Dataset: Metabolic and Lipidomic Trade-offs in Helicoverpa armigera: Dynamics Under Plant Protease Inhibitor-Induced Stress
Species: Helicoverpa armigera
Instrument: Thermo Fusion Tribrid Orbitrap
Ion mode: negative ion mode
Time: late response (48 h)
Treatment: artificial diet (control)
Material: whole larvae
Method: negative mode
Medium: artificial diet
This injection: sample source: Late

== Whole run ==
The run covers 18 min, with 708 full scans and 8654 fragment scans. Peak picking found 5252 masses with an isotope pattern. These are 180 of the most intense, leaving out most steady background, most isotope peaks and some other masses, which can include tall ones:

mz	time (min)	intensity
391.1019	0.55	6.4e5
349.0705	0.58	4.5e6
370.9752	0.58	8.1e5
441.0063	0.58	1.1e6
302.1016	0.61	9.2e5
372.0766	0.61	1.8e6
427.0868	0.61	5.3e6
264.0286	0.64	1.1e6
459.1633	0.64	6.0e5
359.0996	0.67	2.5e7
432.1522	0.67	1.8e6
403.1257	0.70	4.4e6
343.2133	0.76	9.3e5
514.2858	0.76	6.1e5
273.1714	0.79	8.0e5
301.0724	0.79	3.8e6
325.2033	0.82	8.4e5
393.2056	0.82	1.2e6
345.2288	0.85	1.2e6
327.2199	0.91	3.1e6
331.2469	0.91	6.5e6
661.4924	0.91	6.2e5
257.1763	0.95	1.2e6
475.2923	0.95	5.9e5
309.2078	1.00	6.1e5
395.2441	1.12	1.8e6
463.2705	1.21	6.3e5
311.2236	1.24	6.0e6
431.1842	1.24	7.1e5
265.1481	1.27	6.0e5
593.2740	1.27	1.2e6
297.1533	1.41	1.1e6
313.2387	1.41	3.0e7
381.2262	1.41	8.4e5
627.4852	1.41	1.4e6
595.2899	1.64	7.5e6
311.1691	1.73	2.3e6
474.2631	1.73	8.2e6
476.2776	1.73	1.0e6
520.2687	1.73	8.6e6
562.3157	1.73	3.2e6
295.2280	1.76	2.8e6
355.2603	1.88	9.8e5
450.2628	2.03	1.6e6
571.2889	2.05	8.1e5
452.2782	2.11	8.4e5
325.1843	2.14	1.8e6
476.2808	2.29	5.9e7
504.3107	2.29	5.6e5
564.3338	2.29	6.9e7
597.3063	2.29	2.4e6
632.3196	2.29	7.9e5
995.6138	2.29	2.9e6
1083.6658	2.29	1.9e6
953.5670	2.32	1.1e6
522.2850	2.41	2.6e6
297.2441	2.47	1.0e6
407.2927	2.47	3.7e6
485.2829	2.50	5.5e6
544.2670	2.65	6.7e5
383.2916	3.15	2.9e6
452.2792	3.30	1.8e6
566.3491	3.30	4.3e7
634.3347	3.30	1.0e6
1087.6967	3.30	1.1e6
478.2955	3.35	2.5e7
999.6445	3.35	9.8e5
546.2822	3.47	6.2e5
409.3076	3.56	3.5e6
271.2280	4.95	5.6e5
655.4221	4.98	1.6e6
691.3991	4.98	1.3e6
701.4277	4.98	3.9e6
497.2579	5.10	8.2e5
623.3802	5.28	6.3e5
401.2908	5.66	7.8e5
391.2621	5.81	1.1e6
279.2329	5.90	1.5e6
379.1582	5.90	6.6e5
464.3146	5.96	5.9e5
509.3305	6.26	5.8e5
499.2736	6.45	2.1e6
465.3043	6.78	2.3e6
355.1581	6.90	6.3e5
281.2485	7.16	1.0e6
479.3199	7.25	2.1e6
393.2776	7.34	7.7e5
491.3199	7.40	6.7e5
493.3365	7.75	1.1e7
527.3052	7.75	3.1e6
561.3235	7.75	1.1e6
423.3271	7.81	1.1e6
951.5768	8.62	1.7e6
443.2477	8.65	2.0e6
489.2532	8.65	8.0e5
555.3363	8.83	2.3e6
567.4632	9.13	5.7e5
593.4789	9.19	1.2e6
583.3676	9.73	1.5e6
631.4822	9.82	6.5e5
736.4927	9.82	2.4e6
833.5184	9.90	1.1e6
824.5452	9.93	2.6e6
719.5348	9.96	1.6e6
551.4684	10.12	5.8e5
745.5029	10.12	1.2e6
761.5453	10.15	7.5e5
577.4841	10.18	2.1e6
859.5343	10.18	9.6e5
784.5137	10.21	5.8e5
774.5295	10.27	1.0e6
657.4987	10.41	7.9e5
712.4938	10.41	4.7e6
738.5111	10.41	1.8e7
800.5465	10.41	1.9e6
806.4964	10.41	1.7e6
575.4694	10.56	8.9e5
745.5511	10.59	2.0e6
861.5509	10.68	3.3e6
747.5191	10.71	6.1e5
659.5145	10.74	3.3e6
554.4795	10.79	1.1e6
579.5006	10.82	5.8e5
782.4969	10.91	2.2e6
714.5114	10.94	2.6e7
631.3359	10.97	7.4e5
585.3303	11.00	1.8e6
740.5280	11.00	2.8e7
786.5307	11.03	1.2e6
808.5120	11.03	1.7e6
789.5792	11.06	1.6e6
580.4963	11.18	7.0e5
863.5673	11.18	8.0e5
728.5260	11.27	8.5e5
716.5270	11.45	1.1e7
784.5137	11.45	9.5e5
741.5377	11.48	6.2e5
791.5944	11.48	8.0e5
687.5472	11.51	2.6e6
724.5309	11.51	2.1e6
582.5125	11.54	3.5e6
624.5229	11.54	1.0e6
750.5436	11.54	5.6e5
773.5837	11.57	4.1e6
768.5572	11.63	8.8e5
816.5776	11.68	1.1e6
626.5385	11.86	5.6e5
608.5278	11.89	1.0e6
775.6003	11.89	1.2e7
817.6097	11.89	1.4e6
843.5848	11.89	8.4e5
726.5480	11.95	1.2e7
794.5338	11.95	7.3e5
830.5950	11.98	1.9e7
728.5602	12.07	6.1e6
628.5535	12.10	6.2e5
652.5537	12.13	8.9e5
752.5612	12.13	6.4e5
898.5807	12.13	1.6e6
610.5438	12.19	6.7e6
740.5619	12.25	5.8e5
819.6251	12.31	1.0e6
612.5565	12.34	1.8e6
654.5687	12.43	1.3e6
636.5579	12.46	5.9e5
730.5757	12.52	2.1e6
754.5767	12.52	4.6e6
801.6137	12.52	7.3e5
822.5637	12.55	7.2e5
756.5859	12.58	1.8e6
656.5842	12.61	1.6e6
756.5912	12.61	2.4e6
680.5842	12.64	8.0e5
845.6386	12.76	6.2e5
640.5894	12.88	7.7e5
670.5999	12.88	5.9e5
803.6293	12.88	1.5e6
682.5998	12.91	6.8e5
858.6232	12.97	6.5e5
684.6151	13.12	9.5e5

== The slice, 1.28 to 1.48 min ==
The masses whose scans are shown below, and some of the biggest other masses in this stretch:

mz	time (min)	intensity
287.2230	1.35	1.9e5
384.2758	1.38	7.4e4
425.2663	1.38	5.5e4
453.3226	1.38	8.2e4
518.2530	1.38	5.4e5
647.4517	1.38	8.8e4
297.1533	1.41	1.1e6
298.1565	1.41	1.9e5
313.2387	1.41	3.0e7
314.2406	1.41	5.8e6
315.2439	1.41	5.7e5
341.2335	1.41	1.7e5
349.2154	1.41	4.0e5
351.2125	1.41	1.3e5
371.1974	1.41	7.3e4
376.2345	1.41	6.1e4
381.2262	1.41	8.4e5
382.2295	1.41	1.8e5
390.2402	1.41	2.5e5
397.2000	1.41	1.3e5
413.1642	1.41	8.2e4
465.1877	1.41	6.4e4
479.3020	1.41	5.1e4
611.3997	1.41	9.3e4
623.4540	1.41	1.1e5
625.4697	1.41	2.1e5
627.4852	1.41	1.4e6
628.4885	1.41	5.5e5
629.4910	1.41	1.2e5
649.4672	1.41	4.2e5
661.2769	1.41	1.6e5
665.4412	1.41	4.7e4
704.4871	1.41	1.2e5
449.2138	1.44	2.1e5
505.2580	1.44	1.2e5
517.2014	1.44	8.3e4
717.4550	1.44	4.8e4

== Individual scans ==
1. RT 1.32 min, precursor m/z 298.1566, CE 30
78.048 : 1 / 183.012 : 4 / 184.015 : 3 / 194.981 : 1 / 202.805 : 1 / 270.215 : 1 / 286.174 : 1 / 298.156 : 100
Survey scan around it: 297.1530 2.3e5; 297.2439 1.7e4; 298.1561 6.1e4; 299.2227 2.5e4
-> Composition C16H25O3S-; not identified further. The selected precursor is its M+1 isotope peak.

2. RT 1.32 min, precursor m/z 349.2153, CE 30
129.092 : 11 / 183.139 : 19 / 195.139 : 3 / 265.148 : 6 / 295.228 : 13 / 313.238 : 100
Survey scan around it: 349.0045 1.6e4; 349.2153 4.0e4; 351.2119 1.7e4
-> Tentatively the lipid FA 18:1;O2 (C18H34O4, [M+Cl]-). Confidence 0.65.
Assigned peaks: 129.092: C7H13O2-; 183.139: C11H19O2-; 295.228: C18H31O3-; 313.238: C18H33O4- loss of HCl

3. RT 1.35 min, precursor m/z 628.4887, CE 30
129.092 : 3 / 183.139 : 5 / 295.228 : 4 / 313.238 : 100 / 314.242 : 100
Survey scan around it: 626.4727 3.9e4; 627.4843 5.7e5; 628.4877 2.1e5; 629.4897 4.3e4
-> Composition C36H67O8-; not identified further. The selected precursor is its M+1 isotope peak. Confidence 0.97.

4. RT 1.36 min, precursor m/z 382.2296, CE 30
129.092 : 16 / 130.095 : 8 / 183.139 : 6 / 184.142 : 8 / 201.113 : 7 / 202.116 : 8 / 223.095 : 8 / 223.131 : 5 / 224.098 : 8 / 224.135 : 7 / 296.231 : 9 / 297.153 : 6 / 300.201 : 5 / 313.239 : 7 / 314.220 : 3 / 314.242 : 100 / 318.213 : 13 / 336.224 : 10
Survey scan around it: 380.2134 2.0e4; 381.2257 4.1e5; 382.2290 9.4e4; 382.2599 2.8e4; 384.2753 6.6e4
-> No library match. Formula: undetermined. Losses from the precursor: CH2O2 to 336.224, CH2O2 + H2O to 318.213.

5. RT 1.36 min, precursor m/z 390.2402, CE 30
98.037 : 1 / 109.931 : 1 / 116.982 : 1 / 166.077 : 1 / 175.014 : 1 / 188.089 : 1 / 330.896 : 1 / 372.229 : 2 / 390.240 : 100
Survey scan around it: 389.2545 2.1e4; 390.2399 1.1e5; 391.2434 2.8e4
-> Best ion formula, uncertain: C21H32N3O4-. Confidence 0.51.
Assigned peaks: 372.229: C21H30N3O3- loss of H2O; 390.240: C21H32N3O4- precursor

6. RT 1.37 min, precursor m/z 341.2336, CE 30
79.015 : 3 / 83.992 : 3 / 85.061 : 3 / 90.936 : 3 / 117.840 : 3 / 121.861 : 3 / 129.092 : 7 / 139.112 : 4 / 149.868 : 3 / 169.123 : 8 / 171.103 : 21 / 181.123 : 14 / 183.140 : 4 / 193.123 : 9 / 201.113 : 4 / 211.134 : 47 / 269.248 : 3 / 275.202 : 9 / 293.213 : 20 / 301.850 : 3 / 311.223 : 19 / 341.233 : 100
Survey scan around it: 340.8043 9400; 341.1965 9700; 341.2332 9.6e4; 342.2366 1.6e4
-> Composition C19H33O5-; not identified further. Confidence 0.99.
Assigned peaks: 129.092: C7H13O2-; 139.112: C9H15O-; 169.123: C10H17O2-; 171.103: C9H15O3-; 181.123: C11H17O2-; 183.140: C11H19O2-; 193.123: C12H17O2-; 201.113: C10H17O4-; 211.134: C12H19O3-; 269.248: C17H33O2- loss of C2O3; 275.202: C18H27O2-; 293.213: C18H29O3- loss of CH4O2; 311.223: C18H31O4- loss of CH2O; 341.233: C19H33O5- precursor

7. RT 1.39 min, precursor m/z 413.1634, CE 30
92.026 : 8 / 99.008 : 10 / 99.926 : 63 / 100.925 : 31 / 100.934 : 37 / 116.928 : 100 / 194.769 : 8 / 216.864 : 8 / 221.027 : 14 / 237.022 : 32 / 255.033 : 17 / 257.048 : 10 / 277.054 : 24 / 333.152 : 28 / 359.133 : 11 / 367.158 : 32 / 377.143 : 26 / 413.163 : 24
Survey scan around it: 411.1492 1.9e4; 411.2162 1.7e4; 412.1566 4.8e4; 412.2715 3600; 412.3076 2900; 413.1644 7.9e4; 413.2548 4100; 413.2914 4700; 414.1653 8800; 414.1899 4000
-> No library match. Formula: undetermined. Losses from the precursor: 2 H2O to 377.143, CH2O2 to 367.158.

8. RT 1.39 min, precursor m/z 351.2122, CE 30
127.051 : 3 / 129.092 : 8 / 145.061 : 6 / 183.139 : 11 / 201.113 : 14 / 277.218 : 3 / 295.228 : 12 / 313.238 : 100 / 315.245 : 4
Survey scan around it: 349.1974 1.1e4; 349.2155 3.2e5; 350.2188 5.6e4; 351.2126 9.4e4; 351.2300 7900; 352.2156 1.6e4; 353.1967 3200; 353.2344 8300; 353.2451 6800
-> Tentatively the lipid FA 18:1;O2 (C18H34O4, [M+Cl]-). The selected precursor is its M+2 isotope peak. Confidence 0.57.

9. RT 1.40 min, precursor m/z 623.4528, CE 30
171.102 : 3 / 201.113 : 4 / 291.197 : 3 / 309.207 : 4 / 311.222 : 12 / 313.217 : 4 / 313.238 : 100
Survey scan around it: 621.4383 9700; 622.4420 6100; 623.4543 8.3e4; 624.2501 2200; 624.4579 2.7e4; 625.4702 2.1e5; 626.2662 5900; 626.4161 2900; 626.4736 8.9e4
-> C36H63O8-; most likely C36H64O8 as [M-H]-. No structure assigned. Confidence 0.70. Likely class: Fatty Acyls.
Assigned peaks: 309.207: C18H29O4-; 311.222: C18H31O4-; 313.238: C18H33O4-

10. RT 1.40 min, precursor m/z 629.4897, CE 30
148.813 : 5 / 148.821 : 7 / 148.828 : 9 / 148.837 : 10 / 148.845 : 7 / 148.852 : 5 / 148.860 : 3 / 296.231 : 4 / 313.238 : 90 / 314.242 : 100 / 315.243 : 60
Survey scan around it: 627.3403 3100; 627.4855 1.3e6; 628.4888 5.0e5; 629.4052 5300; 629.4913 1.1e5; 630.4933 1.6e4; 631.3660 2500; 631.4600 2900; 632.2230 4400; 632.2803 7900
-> Best ion formula, uncertain: C36H67O8-. The selected precursor is its M+2 isotope peak.

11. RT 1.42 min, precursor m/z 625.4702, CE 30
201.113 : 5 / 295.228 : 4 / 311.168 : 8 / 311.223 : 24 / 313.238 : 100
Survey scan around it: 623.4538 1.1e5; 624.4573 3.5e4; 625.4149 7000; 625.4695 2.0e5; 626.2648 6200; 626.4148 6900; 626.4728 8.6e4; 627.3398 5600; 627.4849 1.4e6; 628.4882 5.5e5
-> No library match. Ranked ion formulas (unconfirmed): C37H61N4O4- 0.18.

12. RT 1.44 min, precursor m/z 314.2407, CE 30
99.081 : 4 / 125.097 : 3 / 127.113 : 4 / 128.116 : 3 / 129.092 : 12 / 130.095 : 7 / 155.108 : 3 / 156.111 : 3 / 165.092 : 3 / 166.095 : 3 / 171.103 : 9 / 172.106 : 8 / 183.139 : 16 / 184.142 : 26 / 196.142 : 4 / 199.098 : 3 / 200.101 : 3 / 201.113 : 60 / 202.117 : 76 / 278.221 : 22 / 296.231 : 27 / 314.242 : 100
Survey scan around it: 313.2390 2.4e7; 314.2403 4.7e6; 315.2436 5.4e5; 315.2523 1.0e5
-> Best ion formula, uncertain: C18H33O4-. The selected precursor is its M+1 isotope peak.

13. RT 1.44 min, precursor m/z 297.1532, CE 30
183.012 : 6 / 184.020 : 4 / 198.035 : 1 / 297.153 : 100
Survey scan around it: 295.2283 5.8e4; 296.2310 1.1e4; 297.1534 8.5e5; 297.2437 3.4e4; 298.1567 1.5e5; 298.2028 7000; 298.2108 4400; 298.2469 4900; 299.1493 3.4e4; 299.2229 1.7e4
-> C16H25O3S-; most likely C16H26O3S as [M-H]-. No structure assigned. Confidence 0.98.
Assigned peaks: 183.012: C8H7O3S-; 184.020: C8H8O3S-•; 297.153: C16H25O3S- precursor
Possible structures for C16H26O3S [M-H]- (probability): 0.19 4-decan-3-ylbenzenesulfonic acid, CCCCCCCC(CC)c1ccc(S(=O)(=O)O)cc1; 0.07 4-decan-2-ylbenzenesulfonic acid, CCCCCCCCC(C)c1ccc(S(=O)(=O)O)cc1; 0.05 4-decylbenzenesulfonic acid, CCCCCCCCCCc1ccc(S(=O)(=O)O)cc1; 0.04 4-decan-5-ylbenzenesulfonic acid, CCCCCC(CCCC)c1ccc(S(=O)(=O)O)cc1; 0.04 C10-LAS, CCCCCCC(CCC)c1ccc(S(=O)(=O)O)cc1; 0.61 none of these

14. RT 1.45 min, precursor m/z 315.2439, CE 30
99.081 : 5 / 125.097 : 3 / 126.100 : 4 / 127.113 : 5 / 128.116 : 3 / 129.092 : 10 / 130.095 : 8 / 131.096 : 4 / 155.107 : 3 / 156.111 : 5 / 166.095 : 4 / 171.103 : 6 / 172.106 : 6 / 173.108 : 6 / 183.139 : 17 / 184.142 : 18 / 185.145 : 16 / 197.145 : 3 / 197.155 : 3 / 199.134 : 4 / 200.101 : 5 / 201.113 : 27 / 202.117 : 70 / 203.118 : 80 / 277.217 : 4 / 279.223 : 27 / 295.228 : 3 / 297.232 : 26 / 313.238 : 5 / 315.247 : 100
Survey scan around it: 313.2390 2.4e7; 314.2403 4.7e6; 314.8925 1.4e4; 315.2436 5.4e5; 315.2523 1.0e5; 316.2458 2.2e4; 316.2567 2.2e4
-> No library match. Formula: undetermined. Losses from the precursor: H2O to 297.232, 2 H2O to 279.223.

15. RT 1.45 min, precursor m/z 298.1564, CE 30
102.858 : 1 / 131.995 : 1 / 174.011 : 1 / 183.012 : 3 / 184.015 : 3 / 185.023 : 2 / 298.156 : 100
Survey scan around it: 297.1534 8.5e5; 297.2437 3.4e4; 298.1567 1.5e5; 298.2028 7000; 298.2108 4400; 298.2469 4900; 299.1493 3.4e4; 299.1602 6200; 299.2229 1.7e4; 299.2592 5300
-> Composition C16H25O3S-; not identified further. The selected precursor is its M+1 isotope peak.

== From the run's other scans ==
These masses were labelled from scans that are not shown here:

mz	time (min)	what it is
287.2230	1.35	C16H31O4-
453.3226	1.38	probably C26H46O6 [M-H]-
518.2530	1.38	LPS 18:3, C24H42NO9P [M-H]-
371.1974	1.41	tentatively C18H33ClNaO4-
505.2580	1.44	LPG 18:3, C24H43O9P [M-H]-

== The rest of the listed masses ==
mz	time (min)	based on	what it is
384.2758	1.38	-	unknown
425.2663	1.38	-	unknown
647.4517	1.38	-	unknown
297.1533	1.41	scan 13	probably C16H26O3S [M-H]-
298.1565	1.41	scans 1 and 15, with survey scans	probably an isotope peak of 297.1533
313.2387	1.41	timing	probably [M-H]- of the molecule that gives 349.2154 (tentatively FA 18:1;O2)
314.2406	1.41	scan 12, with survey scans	probably an isotope peak of 313.2387
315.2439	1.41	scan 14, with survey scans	probably an isotope peak of 313.2387
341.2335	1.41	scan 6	C19H33O5-
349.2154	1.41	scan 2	tentatively FA 18:1;O2, C18H34O4 [M+Cl]-
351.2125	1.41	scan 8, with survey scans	probably an isotope peak of 349.2154
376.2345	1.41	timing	probably [M+NO3]- of the molecule that gives 349.2154 (tentatively FA 18:1;O2)
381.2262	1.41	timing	probably [M-H+HCOONa]- of the molecule that gives 349.2154 (tentatively FA 18:1;O2)
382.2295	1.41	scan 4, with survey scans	probably an isotope peak of 381.2262
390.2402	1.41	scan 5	tentatively C21H32N3O4-
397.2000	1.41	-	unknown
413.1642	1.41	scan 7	unknown
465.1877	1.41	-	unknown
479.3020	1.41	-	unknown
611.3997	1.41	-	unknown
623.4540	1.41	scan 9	probably C36H64O8 [M-H]-
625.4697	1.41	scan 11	unknown
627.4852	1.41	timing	probably [2M-H]- of the molecule that gives 349.2154 (tentatively FA 18:1;O2)
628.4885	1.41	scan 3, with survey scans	probably an isotope peak of 627.4852
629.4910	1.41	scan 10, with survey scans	probably an isotope peak of 627.4852
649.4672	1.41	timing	probably [2M+Na-2H]- of the molecule that gives 349.2154 (tentatively FA 18:1;O2)
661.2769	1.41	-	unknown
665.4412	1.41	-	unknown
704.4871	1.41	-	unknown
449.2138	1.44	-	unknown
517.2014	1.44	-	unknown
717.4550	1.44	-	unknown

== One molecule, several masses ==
- At 1.41 min, 6 masses probably come from one molecule, tentatively FA 18:1;O2 (C18H34O4): 349.2154 [M+Cl]-, 313.2387 [M-H]-, 376.2345 [M+NO3]-, 381.2262 [M-H+HCOONa]-, 627.4852 [2M-H]- and 649.4672 [2M+Na-2H]-.